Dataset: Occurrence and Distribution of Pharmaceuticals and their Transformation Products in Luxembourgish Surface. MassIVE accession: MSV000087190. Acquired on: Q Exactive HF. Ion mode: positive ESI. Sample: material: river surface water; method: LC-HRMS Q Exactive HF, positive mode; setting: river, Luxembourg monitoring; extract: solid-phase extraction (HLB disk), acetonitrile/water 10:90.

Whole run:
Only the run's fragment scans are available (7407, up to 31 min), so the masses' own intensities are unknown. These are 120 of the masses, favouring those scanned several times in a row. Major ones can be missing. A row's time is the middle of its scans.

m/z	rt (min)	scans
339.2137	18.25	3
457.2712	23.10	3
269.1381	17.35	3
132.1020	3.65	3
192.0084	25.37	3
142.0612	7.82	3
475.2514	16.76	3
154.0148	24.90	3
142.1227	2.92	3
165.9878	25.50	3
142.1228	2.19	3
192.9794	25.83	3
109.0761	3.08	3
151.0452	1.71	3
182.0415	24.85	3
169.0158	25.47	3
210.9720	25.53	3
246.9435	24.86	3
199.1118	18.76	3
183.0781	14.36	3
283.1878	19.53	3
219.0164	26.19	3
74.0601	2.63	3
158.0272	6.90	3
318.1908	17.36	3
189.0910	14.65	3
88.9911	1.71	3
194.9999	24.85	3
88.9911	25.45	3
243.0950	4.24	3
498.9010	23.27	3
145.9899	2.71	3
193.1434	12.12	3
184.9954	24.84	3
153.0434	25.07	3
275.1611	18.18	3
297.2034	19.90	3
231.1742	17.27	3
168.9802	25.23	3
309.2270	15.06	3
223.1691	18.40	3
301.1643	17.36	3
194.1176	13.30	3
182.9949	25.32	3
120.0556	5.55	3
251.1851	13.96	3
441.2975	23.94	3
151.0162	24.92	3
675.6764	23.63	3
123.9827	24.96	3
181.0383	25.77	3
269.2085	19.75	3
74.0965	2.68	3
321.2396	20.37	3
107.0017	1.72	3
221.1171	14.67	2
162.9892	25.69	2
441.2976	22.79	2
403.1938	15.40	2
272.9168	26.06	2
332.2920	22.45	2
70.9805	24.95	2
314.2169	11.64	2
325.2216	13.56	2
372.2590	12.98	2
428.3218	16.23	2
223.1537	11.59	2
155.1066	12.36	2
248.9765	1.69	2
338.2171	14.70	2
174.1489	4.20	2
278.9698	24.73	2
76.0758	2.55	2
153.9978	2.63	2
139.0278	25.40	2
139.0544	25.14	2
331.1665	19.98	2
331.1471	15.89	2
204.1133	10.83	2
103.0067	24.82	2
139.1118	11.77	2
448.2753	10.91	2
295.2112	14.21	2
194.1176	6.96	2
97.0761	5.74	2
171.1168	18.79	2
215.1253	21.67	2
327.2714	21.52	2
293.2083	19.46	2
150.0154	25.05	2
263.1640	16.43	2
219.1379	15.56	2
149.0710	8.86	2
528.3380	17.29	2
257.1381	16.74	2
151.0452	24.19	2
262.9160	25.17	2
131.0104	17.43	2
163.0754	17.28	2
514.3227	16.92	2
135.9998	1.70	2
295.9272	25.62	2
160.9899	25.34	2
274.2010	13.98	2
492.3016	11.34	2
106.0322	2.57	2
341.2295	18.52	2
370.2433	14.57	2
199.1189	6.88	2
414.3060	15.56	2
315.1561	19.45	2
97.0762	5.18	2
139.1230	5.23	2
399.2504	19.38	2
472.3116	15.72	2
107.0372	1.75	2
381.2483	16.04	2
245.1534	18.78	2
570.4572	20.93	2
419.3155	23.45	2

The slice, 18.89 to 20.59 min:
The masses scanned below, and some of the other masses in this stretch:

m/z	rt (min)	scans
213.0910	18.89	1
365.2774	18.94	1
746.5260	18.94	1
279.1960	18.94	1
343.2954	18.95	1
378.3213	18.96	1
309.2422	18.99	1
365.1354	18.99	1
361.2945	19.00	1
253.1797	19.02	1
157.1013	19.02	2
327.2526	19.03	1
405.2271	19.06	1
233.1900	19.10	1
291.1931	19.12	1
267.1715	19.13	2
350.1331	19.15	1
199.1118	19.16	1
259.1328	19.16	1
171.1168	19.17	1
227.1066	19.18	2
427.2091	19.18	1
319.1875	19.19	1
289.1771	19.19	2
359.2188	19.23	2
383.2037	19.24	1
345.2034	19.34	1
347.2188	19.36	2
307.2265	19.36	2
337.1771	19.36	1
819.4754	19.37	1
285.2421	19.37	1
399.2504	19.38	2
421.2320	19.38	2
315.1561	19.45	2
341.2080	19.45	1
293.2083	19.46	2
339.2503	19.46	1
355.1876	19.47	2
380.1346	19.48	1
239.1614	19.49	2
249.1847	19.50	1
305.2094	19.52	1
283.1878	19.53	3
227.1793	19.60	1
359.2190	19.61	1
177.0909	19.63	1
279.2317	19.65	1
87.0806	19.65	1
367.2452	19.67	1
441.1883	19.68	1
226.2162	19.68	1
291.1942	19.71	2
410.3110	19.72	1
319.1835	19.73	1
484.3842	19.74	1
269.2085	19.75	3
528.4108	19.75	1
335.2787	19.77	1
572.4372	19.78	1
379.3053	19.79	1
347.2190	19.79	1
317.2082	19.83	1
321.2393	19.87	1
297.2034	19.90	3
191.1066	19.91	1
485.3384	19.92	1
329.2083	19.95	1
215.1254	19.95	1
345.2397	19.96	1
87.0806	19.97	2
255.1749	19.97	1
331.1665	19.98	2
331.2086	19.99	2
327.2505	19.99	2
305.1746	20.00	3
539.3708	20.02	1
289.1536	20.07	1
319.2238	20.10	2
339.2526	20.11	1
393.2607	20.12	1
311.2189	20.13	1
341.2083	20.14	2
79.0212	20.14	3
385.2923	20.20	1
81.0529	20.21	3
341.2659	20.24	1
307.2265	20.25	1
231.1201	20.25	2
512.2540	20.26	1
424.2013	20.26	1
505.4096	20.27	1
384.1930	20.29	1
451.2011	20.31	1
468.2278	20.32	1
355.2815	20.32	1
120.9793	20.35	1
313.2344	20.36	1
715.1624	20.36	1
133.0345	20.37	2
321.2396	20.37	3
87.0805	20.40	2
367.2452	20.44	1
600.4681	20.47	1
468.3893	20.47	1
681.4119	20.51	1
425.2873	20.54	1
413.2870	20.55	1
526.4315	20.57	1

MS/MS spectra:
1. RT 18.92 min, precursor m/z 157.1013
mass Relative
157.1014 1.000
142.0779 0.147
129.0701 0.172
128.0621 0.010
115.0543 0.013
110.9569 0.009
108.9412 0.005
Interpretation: The ion is C12H13+. (p = 1.00).
Assigned peaks:
  m/z 115.0543 C9H7+ (loss of C3H6)
  m/z 129.0701 C10H9+ (loss of C2H4)
  m/z 142.0779 C11H10+•
  m/z 157.1014 precursor

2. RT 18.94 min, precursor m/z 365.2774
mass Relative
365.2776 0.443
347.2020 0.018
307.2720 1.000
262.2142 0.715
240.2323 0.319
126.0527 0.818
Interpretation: [M+Na]+ of C19H38N2O3: Lauramidopropyl betaine, CCCCCCCCCCCC(=O)NCCC[N+](C)(C)CC(=O)[O-], or an isomer much like it. (p = 0.94).
Assigned peaks:
  m/z 126.0527 C4H9NNaO2+
  m/z 240.2323 C15H30NO+ (loss of C4H8NNaO2)
  m/z 262.2142 C15H29NNaO+ (loss of C4H9NO2)
  m/z 307.2720 C17H36N2NaO+ (loss of C2H2O2)
  m/z 365.2776 precursor

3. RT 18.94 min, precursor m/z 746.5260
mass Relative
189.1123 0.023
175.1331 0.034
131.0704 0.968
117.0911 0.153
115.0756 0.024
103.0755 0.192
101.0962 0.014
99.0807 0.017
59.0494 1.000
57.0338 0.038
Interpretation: Ion C36H76NO14+, likely [M+NH4]+ of C36H72O14; structure open. (p = 0.94).
Candidates for C36H72O14 [M+NH4]+, with the chance of each:
  0.16 CC(O)COC(C)COC(C)COC(C)COC(C)COC(C)COC(C)COC(C)COC(C)COC(C)COC(C)COCCC(=O)O
  0.84 other
Assigned peaks:
  m/z 59.0494 C3H7O+
  m/z 103.0755 C5H11O2+
  m/z 117.0911 C6H13O2+
  m/z 131.0704 C6H11O3+

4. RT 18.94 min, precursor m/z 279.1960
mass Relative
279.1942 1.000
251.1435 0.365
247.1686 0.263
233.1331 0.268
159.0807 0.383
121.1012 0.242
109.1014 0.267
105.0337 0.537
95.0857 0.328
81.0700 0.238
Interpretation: The ion is C17H27O3+. (p = 0.99).
Candidates for C17H26O3 [M+H]+, with the chance of each:
  0.07 C=CC(C)=CCC=C(C)CCC=C(CO)COC(C)=O
  0.04 CC(=O)OCC=C(C)CCC=C(C)CCC=C(C)C=O
  0.89 other
Assigned peaks:
  m/z 81.0700 C6H9+ (loss of C11H18O3)
  m/z 95.0857 C7H11+ (loss of C10H16O3)
  m/z 105.0337 C7H5O+ (loss of C10H22O2)
  m/z 109.1014 C8H13+ (loss of C9H14O3)
  m/z 121.1012 C9H13+ (loss of C8H14O3)
  m/z 247.1686 C16H23O2+ (loss of CH4O)
  m/z 279.1942 precursor

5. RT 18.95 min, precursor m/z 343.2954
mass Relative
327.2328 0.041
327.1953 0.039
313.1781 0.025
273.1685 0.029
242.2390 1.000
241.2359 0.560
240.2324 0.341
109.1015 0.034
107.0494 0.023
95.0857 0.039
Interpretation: Elutes with scan 2, and the two masses fit one molecule, C19H38N2O3, as [M+Na]+ there and [M+H]+ here. The ion is then C19H39N2O3+.

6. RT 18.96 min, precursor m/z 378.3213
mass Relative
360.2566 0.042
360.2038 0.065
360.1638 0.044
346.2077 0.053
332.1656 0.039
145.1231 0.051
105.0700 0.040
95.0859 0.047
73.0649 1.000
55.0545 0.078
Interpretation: The ion is C20H44NO5+. (p = 0.98).
Candidates, with the chance of each:
  0.49 1,6,11,16,21-pentaoxacyclopentacosane, C1CCOCCCCOCCCCOCCCCOCCCCOC1 as [M+NH4]+
  0.06 4-[4-[4-[4-(4-aminobutoxy)butoxy]butoxy]butoxy]butan-1-ol, NCCCCOCCCCOCCCCOCCCCOCCCCO as [M+H]+
  0.45 other
Assigned peaks:
  m/z 55.0545 C4H7+
  m/z 73.0649 C4H9O+
  m/z 95.0859 C7H11+
  m/z 145.1231 C8H17O2+

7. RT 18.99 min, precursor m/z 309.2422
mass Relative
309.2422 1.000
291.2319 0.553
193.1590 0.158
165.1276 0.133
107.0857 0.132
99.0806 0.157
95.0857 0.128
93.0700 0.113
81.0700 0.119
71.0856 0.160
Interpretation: The ion is C19H33O3+. (p = 1.00).
Assigned peaks:
  m/z 71.0856 C5H11+
  m/z 81.0700 C6H9+
  m/z 93.0700 C7H9+
  m/z 95.0857 C7H11+
  m/z 99.0806 C6H11O+
  m/z 107.0857 C8H11+
  m/z 165.1276 C11H17O+ (loss of C8H16O2)
  m/z 193.1590 C13H21O+ (loss of C6H12O2)
  m/z 291.2319 C19H31O2+ (loss of H2O)
  m/z 309.2422 precursor

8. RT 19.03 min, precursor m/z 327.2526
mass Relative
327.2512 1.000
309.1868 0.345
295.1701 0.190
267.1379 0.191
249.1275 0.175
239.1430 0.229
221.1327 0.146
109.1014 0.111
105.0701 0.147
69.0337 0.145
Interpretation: Tentative composition C19H35O4+.

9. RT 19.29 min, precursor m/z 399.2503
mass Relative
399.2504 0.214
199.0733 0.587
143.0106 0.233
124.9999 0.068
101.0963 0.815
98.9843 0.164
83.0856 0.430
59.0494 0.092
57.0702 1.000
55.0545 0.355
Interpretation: [M+H]+, C18H39O7P, C(C)CCOCCOP(=O)(OCCOCCCC)OCCOCCCC, Tri(butoxyethyl)phosphate [level 2].
Assigned peaks:
  m/z 55.0545 C4H7+
  m/z 57.0702 C4H9+
  m/z 59.0494 C3H7O+
  m/z 83.0856 C6H11+
  m/z 98.9843 H4O4P+
  m/z 101.0963 C6H13O+
  m/z 124.9999 C2H6O4P+
  m/z 143.0106 C2H8O5P+
  m/z 199.0733 C6H16O5P+
  m/z 399.2504 precursor

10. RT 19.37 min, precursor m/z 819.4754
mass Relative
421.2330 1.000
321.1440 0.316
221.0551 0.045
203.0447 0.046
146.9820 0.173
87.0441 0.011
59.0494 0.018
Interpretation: Elutes with scan 9, and the two masses fit one molecule, C18H39O7P, as [M+H]+ there and [2M+Na]+ here. So this ion is probably C36H78NaO14P2+.
Assigned peaks:
  m/z 221.0551 C6H15NaO5P+
  m/z 321.1440 C12H27NaO6P+
  m/z 421.2330 C18H39NaO7P+

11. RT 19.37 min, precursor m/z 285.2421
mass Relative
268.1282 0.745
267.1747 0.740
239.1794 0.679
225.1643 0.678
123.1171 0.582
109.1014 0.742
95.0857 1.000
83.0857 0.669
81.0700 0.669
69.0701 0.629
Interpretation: The ion is C17H33O3+. (p = 0.93).
Assigned peaks:
  m/z 69.0701 C5H9+
  m/z 81.0700 C6H9+
  m/z 83.0857 C6H11+
  m/z 95.0857 C7H11+ (loss of C10H22O3)
  m/z 109.1014 C8H13+ (loss of C9H20O3)
  m/z 123.1171 C9H15+ (loss of C8H18O3)

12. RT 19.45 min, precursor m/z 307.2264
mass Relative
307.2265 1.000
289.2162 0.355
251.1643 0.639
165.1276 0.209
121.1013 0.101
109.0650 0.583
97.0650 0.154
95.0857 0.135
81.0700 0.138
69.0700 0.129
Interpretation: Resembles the [M+H]+ spectrum of Nootkatone (C=C(C)C1CCC2=CC(=O)CC(C)C2(C)C1, m/z 219.1743); the precursor differs by +C4H8O2. That gives C19H30O3 ([M+H]+). Treat the relationship as a lead only.
Assigned peaks:
  m/z 69.0700 C5H9+
  m/z 81.0700 C6H9+
  m/z 95.0857 C7H11+
  m/z 97.0650 C6H9O+
  m/z 109.0650 C7H9O+ (loss of C12H22O2)
  m/z 121.1013 C9H13+ (loss of C10H18O3)
  m/z 251.1643 C15H23O3+ (loss of C4H8)
  m/z 289.2162 C19H29O2+ (loss of H2O)
  m/z 307.2265 precursor

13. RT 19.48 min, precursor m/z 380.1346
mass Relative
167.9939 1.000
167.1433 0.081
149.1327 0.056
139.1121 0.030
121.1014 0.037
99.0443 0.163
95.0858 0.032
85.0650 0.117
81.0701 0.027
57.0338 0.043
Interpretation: Ranked ion formulas (unconfirmed): C19H26NO3S2+, score 0.82. If right, neutral C19H25NO3S2, [M+H]+. Assuming C19H26NO3S2+: peaks explained: 167.9939 C7H6NS2+, 167.1433 C11H19O+, 149.1327 C11H17+, 99.0443 C5H7O2+, 85.0650 C5H9O+, 57.0338 C3H5O+.

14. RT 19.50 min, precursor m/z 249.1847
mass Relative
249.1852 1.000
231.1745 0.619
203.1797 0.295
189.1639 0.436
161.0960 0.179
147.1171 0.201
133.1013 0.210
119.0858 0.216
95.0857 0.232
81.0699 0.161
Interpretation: The ion is C16H25O2+. (p = 1.00).
Assigned peaks:
  m/z 81.0699 C6H9+ (loss of C10H16O2)
  m/z 95.0857 C7H11+ (loss of C9H14O2)
  m/z 119.0858 C9H11+ (loss of C7H14O2)
  m/z 133.1013 C10H13+ (loss of C6H12O2)
  m/z 147.1171 C11H15+ (loss of C5H10O2)
  m/z 161.0960 C11H13O+ (loss of C5H12O)
  m/z 189.1639 C14H21+ (loss of C2H4O2)
  m/z 203.1797 C15H23+ (loss of CH2O2)
  m/z 231.1745 C16H23O+ (loss of H2O)
  m/z 249.1852 precursor

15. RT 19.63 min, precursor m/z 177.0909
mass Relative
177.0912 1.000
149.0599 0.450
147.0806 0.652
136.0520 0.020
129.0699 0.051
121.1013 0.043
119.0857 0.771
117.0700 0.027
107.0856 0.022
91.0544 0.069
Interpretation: The ion is C11H13O2+. (p = 1.00). Class: Benzodioxoles.
Assigned peaks:
  m/z 91.0544 C7H7+ (loss of C4H6O2)
  m/z 119.0857 C9H11+ (loss of C2H2O2)
  m/z 121.1013 C9H13+ (loss of C2O2)
  m/z 129.0699 C10H9+ (loss of CH4O2)
  m/z 147.0806 C10H11O+ (loss of CH2O)
  m/z 149.0599 C9H9O2+ (loss of C2H4)
  m/z 177.0912 precursor

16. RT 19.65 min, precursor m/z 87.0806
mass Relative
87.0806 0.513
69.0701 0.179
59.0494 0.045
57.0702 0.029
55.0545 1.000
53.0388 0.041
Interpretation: Ion C5H11O+, likely [M+H]+ of C5H10O; structure open. (p = 1.00). Class: Organooxygen compounds.
Candidates for C5H10O [M+H]+, with the chance of each:
  0.06 Pentanal, CCCCC=O
  0.05 2-Pentanone, CCCC(C)=O
  0.05 Isovaleraldehyde, CC(C)CC=O
  0.84 other
Assigned peaks:
  m/z 53.0388 C4H5+
  m/z 55.0545 C4H7+ (loss of CH4O)
  m/z 59.0494 C3H7O+ (loss of C2H4)
  m/z 69.0701 C5H9+ (loss of H2O)
  m/z 87.0806 precursor

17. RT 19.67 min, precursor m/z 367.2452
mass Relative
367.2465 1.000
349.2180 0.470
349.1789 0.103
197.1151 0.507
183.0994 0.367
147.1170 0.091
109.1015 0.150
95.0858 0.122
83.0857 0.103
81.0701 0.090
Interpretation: Ion C19H36NaO5+, likely [M+Na]+ of C19H36O5; structure open. (p = 0.90).
Assigned peaks:
  m/z 81.0701 C6H9+
  m/z 83.0857 C6H11+
  m/z 95.0858 C7H11+
  m/z 109.1015 C8H13+
  m/z 147.1170 C11H15+
  m/z 183.0994 C8H16NaO3+ (loss of C11H20O2)
  m/z 197.1151 C9H18NaO3+ (loss of C10H18O2)
  m/z 367.2465 precursor

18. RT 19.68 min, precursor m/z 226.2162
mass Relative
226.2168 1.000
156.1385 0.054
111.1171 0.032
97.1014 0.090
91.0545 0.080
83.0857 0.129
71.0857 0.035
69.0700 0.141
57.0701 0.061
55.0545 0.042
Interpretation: The ion is C14H28NO+. (p = 1.00).
Assigned peaks:
  m/z 55.0545 C4H7+ (loss of C10H21NO)
  m/z 57.0701 C4H9+ (loss of C10H19NO)
  m/z 69.0700 C5H9+ (loss of C9H19NO)
  m/z 71.0857 C5H11+ (loss of C9H17NO)
  m/z 83.0857 C6H11+ (loss of C8H17NO)
  m/z 91.0545 C7H7+
  m/z 97.1014 C7H13+ (loss of C7H15NO)
  m/z 111.1171 C8H15+ (loss of C6H13NO)
  m/z 156.1385 C9H18NO+ (loss of C5H10)
  m/z 226.2168 precursor

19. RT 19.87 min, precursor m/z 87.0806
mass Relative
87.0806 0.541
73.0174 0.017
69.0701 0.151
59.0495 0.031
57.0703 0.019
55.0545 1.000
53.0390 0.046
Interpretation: Ion C5H11O+, likely [M+H]+ of C5H10O; structure open. (p = 1.00).
Candidates for C5H10O [M+H]+, with the chance of each:
  0.06 Pentanal, CCCCC=O
  0.05 2-Pentanone, CCCC(C)=O
  0.05 Isovaleraldehyde, CC(C)CC=O
  0.84 other
Assigned peaks:
  m/z 53.0390 C4H5+
  m/z 55.0545 C4H7+ (loss of CH4O)
  m/z 69.0701 C5H9+ (loss of H2O)
  m/z 87.0806 precursor

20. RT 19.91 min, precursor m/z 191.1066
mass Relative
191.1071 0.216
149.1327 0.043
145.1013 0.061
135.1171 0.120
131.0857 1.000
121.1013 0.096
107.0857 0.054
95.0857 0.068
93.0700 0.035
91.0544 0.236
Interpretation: The ion is C12H15O2+. (p = 1.00).
Assigned peaks:
  m/z 91.0544 C7H7+ (loss of C5H8O2)
  m/z 95.0857 C7H11+ (loss of C5H4O2)
  m/z 107.0857 C8H11+ (loss of C4H4O2)
  m/z 121.1013 C9H13+ (loss of C3H2O2)
  m/z 131.0857 C10H11+ (loss of C2H4O2)
  m/z 135.1171 C10H15+ (loss of C2O2)
  m/z 145.1013 C11H13+ (loss of CH2O2)
  m/z 191.1071 precursor

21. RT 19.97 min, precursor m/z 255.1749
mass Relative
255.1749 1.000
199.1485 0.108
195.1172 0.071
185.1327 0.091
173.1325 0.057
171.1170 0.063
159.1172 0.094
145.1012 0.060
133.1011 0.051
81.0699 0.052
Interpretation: The ion is C18H23O+. (p = 0.99).
Assigned peaks:
  m/z 81.0699 C6H9+ (loss of C12H14O)
  m/z 133.1011 C10H13+ (loss of C8H10O)
  m/z 145.1012 C11H13+ (loss of C7H10O)
  m/z 159.1172 C12H15+ (loss of C6H8O)
  m/z 171.1170 C13H15+ (loss of C5H8O)
  m/z 173.1325 C13H17+ (loss of C5H6O)
  m/z 185.1327 C14H17+ (loss of C4H6O)
  m/z 195.1172 C15H15+ (loss of C3H8O)
  m/z 199.1485 C15H19+ (loss of C3H4O)
  m/z 255.1749 precursor

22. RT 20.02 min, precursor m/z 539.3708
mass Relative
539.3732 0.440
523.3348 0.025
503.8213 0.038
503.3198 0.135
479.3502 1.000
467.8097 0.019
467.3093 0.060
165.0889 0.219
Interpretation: Tentative composition C32H52NaO5+. (p = 0.52).
Assigned peaks:
  m/z 165.0889 C8H14NaO2+
  m/z 479.3502 C30H48NaO3+ (loss of C2H4O2)
  m/z 539.3732 precursor

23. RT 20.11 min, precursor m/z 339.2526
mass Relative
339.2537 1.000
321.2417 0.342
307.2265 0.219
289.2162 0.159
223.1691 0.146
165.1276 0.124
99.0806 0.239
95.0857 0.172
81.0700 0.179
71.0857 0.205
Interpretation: The ion is C20H35O4+. (p = 0.99).
Assigned peaks:
  m/z 71.0857 C5H11+
  m/z 81.0700 C6H9+
  m/z 95.0857 C7H11+
  m/z 99.0806 C6H11O+
  m/z 165.1276 C11H17O+ (loss of C9H18O3)
  m/z 223.1691 C14H23O2+ (loss of C6H12O2)
  m/z 289.2162 C19H29O2+
  m/z 307.2265 C19H31O3+ (loss of CH4O)
  m/z 321.2417 C20H33O3+ (loss of H2O)
  m/z 339.2537 precursor

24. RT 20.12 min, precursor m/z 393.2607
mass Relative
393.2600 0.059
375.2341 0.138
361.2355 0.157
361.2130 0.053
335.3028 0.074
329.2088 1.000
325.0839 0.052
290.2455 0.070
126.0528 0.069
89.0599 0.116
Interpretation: Neutral losses: CH4O to 361.2355. Fragments with one fitting formula: 89.0599 C4H9O2+.

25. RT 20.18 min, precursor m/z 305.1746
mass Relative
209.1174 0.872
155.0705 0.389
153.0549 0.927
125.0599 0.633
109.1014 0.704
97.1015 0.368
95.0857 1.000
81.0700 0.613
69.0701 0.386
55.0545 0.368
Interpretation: The ion is C18H25O4+. (p = 0.93).
Assigned peaks:
  m/z 55.0545 C4H7+
  m/z 69.0701 C5H9+
  m/z 81.0700 C6H9+
  m/z 95.0857 C7H11+
  m/z 97.1015 C7H13+
  m/z 109.1014 C8H13+ (loss of C10H12O4)
  m/z 125.0599 C7H9O2+ (loss of C11H16O2)
  m/z 153.0549 C8H9O3+ (loss of C10H16O)
  m/z 155.0705 C8H11O3+ (loss of C10H14O)
  m/z 209.1174 C12H17O3+ (loss of C6H8O)

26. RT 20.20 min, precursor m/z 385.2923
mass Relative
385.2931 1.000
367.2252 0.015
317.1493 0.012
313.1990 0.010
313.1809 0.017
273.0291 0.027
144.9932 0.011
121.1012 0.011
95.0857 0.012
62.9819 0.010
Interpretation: The ion is C20H42NaO5+. This ion alone may not settle the call.

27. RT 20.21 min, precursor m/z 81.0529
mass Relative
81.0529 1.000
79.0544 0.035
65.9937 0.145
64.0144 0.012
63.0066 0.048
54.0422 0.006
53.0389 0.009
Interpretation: Tentative composition C5H6N+. The selected precursor is its M+1 isotope peak.

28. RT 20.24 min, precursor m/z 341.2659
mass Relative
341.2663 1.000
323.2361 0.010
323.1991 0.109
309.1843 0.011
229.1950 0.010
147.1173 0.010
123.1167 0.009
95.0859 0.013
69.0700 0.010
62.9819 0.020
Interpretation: The ion is C18H38NaO4+. This ion alone may not settle the call.

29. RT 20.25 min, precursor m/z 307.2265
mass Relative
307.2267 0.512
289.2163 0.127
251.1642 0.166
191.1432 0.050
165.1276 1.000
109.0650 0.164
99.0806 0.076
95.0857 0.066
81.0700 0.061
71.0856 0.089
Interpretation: The ion is C19H31O3+. (p = 1.00).
Candidates for C19H30O3 [M+H]+, with the chance of each:
  0.17 9-(3-methyl-5-pentylfuran-2-yl)non-8-enoic acid, CCCCCc1cc(C)c(C=CCCCCCCC(=O)O)o1
  0.83 other
Assigned peaks:
  m/z 71.0856 C5H11+
  m/z 81.0700 C6H9+
  m/z 95.0857 C7H11+
  m/z 99.0806 C6H11O+
  m/z 109.0650 C7H9O+ (loss of C12H22O2)
  m/z 165.1276 C11H17O+ (loss of C8H14O2)
  m/z 191.1432 C13H19O+ (loss of C6H12O2)
  m/z 251.1642 C15H23O3+ (loss of C4H8)
  m/z 289.2163 C19H29O2+ (loss of H2O)
  m/z 307.2267 precursor

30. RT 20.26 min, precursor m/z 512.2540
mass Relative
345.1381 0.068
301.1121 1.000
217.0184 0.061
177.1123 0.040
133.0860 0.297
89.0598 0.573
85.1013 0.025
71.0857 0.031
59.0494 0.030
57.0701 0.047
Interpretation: Fragments with one fitting formula: 133.0860 C6H13O3+, 89.0598 C4H9O2+.

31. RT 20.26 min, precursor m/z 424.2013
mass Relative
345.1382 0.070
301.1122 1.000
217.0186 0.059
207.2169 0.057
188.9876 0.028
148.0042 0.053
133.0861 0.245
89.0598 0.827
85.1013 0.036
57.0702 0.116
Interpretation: Ion C20H36Cl2NO4+, likely [M+NH4]+ of C20H32Cl2O4; structure open. (p = 0.78).
Candidates for C20H32Cl2O4 [M+NH4]+, with the chance of each:
  0.15 CC(C)(C)CC(C)(C)c1cc(Cl)c(OCCOCCOCCO)c(Cl)c1 (in silico)
  0.03 CCCCCCCCc1cc(Cl)c(OCCOCCOCCO)c(Cl)c1 (in silico)
  0.82 other
Assigned peaks:
  m/z 57.0702 C4H9+
  m/z 217.0186 C10H11Cl2O+
  m/z 345.1382 C18H27Cl2O2+

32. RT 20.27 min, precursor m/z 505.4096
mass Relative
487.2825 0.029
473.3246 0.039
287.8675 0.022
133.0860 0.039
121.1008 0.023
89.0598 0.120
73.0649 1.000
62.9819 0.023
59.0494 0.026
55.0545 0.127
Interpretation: Ranked ion formulas (unconfirmed): C28H57O7+, score 0.65. If right, neutral C28H56O7, [M+H]+. Assuming C28H57O7+: fragments: 73.0649 C4H9O+, 55.0545 C4H7+.

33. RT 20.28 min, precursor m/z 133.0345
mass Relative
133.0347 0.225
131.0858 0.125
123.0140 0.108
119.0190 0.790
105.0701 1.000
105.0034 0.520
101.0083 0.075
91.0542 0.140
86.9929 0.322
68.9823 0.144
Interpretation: Reads as magnesium adduct ion (MgC3H9O4+). (p = 0.83)

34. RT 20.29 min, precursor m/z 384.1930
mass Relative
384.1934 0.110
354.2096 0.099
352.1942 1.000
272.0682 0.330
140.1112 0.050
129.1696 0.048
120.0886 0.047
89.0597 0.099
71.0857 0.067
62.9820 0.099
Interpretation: Tentative composition C24H27NNaO2+.

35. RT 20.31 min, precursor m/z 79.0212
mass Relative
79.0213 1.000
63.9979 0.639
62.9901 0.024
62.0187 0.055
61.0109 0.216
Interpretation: [M+H]+ of C2H6OS: Dimethyl sulfoxide, C[S+](C)[O-]. (p = 0.90).
Candidates for C2H6OS [M+H]+, with the chance of each:
  0.90 Dimethyl sulfoxide, C[S+](C)[O-]
  0.10 other
Assigned peaks:
  m/z 61.0109 C2H5S+ (loss of H2O)
  m/z 79.0213 precursor

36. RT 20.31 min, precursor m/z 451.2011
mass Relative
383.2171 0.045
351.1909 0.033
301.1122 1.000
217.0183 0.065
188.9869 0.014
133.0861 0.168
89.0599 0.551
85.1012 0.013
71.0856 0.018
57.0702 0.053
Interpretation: Fragments with one fitting formula: 133.0861 C6H13O3+, 89.0599 C4H9O2+, 57.0702 C4H9+. Ranked ion formulas (unconfirmed): C21H31N4O5S+, score 0.16.

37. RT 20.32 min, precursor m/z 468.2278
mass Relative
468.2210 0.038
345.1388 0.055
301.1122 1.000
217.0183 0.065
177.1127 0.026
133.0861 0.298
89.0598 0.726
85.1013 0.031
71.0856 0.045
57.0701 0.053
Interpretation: Fragments with one fitting formula: 133.0861 C6H13O3+, 89.0598 C4H9O2+, 57.0701 C4H9+.

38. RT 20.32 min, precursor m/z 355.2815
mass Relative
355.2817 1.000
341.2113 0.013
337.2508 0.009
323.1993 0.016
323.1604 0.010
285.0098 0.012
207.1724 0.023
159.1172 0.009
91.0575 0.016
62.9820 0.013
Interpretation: Tentative composition C19H40NaO4+. This ion alone may not settle the call.

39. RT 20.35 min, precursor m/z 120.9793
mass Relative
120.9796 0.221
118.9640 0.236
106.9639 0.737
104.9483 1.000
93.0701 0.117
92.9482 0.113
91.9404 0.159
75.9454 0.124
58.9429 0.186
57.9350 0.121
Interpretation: Likely inorganic or metal-containing ion. (p = 0.80)

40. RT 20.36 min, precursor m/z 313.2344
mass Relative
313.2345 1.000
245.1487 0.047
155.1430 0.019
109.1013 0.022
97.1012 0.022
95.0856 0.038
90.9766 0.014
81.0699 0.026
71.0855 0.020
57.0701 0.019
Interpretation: Fragments with one fitting formula: 109.1013 C8H13+, 97.1012 C7H13+, 95.0856 C7H11+, 81.0699 C6H9+, 71.0855 C5H11+, 57.0701 C4H9+.

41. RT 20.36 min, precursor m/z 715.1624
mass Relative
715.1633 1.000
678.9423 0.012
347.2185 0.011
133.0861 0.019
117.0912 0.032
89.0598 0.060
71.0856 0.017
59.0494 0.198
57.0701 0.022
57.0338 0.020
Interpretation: Fragments with one fitting formula: 133.0861 C6H13O3+, 117.0912 C6H13O2+, 89.0598 C4H9O2+, 71.0856 C5H11+, 59.0494 C3H7O+, 57.0701 C4H9+, 57.0338 C3H5O+. Ranked ion formulas (unconfirmed): C32H31N2O17+, score 0.26.

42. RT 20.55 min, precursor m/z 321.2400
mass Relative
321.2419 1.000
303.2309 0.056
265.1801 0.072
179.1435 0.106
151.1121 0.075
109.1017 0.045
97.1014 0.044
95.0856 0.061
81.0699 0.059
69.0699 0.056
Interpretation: Tentative composition C18H34NaO3+. The call may need more than this one scan. (p = 0.57).
Assigned peaks:
  m/z 69.0699 C5H9+
  m/z 81.0699 C6H9+
  m/z 95.0856 C7H11+
  m/z 97.1014 C7H13+
  m/z 109.1017 C8H13+
  m/z 151.1121 C10H15O+
  m/z 179.1435 C12H19O+
  m/z 303.2309 C18H32NaO2+ (loss of H2O)
  m/z 321.2419 precursor

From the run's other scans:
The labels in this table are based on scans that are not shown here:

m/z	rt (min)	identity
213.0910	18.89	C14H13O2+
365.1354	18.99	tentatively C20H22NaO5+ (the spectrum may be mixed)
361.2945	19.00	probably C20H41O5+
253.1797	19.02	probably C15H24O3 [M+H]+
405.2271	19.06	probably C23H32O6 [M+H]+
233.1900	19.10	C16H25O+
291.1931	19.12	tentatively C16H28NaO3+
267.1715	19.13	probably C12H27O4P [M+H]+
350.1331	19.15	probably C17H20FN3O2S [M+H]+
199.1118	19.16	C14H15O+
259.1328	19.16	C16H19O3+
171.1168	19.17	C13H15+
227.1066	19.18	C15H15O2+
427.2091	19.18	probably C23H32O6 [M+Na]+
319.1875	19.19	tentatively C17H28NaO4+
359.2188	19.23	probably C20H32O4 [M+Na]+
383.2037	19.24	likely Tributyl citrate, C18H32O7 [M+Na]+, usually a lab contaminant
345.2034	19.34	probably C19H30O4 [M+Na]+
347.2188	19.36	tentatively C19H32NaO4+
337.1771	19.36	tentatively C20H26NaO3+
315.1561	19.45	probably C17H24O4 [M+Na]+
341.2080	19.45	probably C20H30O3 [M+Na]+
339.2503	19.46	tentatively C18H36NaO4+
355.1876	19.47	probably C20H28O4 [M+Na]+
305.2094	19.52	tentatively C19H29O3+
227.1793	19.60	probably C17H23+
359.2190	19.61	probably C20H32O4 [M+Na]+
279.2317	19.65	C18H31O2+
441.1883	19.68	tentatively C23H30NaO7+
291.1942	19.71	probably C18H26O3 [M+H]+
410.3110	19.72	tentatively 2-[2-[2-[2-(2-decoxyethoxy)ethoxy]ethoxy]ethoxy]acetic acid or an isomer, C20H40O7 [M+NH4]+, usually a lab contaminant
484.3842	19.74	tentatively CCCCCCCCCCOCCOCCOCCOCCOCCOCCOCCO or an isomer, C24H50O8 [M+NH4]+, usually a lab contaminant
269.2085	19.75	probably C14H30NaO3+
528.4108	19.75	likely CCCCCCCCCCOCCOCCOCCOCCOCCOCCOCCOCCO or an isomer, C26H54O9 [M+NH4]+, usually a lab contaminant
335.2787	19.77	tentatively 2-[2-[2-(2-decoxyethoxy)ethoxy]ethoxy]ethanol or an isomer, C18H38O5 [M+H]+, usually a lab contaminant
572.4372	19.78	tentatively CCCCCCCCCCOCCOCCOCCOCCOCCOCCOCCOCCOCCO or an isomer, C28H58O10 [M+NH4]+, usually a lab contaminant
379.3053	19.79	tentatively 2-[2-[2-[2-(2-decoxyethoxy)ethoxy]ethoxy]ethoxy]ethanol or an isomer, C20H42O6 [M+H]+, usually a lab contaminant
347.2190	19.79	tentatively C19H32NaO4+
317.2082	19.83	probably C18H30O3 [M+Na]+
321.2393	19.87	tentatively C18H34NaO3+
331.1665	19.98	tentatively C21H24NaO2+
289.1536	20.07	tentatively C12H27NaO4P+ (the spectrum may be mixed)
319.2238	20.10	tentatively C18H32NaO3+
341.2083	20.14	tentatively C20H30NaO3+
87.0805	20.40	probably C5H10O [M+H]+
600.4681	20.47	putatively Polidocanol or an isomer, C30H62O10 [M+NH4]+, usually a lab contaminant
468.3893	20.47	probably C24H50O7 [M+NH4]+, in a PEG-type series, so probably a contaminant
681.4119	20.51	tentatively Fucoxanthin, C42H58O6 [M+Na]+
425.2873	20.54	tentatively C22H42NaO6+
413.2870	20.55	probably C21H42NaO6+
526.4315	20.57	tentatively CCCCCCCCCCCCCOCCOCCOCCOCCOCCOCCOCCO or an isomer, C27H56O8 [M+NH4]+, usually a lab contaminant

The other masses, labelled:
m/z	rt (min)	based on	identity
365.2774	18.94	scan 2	Lauramidopropyl betaine or an isomer, C19H38N2O3 [M+Na]+, usually a lab contaminant
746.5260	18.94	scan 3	probably C36H72O14 [M+NH4]+
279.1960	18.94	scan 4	C17H27O3+
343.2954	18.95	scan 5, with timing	probably [M+H]+ of the molecule that gives 365.2774 (Lauramidopropyl betaine or an isomer), usually a lab contaminant
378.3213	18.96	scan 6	C20H44NO5+
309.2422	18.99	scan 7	C19H33O3+
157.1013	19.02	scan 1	C12H13+
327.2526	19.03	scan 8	tentatively C19H35O4+
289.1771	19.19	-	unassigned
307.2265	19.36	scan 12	probably C19H30O3 [M+H]+
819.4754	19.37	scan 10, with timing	probably [2M+Na]+ of the molecule that gives 399.2504 (putatively Tri(butoxyethyl)phosphate), usually a lab contaminant
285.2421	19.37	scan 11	C17H33O3+
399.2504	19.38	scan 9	putatively Tri(butoxyethyl)phosphate, C18H39O7P [M+H]+, usually a lab contaminant
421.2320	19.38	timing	probably [M+Na]+ of the molecule that gives 399.2504 (putatively Tri(butoxyethyl)phosphate), usually a lab contaminant
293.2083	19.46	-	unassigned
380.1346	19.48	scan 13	unassigned
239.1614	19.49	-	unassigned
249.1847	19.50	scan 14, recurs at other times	C16H25O2+ (perhaps background, or a peak's tail)
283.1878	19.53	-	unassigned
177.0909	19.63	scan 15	C11H13O2+
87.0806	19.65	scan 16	probably C5H10O [M+H]+
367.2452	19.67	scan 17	probably C19H36O5 [M+Na]+
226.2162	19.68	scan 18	C14H28NO+
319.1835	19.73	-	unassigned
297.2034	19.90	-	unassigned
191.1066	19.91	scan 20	C12H15O2+
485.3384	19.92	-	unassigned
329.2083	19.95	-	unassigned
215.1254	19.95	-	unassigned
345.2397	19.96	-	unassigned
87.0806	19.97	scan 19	probably C5H10O [M+H]+
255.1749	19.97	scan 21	C18H23O+
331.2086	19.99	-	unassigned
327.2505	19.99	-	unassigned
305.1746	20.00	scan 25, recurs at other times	C18H25O4+ (perhaps background, or a peak's tail)
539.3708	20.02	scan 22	tentatively C32H52NaO5+
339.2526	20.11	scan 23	C20H35O4+
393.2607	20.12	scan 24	unassigned
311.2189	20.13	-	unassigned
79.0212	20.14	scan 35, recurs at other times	Dimethyl sulfoxide, C2H6OS [M+H]+, usually a lab contaminant (perhaps background, or a peak's tail)
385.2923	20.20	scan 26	probably C20H42NaO5+
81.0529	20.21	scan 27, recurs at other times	perhaps an isotope peak of C5H6N+ (perhaps background, or a peak's tail)
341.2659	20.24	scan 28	probably C18H38NaO4+
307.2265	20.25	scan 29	C19H31O3+
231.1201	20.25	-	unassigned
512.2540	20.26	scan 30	unassigned
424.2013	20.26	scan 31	probably C20H32Cl2O4 [M+NH4]+
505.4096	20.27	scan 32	unassigned
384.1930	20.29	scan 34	tentatively C24H27NNaO2+
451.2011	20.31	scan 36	unassigned
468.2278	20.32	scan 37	unassigned
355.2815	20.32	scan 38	tentatively C19H40NaO4+
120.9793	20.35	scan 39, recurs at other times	probably an inorganic or metal-containing ion (perhaps background, or a peak's tail)
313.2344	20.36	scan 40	unassigned
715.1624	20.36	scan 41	unassigned
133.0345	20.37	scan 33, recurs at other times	probably a magnesium adduct ion (perhaps background, or a peak's tail)
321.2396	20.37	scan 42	tentatively C18H34NaO3+
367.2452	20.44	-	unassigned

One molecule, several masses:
- At 18.94 min, 2 masses probably come from one molecule, Lauramidopropyl betaine or an isomer (C19H38N2O3), usually a lab contaminant: 365.2774 [M+Na]+ and 343.2954 [M+H]+.
- At 19.38 min, 3 masses probably come from one molecule, putatively Tri(butoxyethyl)phosphate (C18H39O7P), usually a lab contaminant: 399.2504 [M+H]+, 421.2320 [M+Na]+ and 819.4754 [2M+Na]+.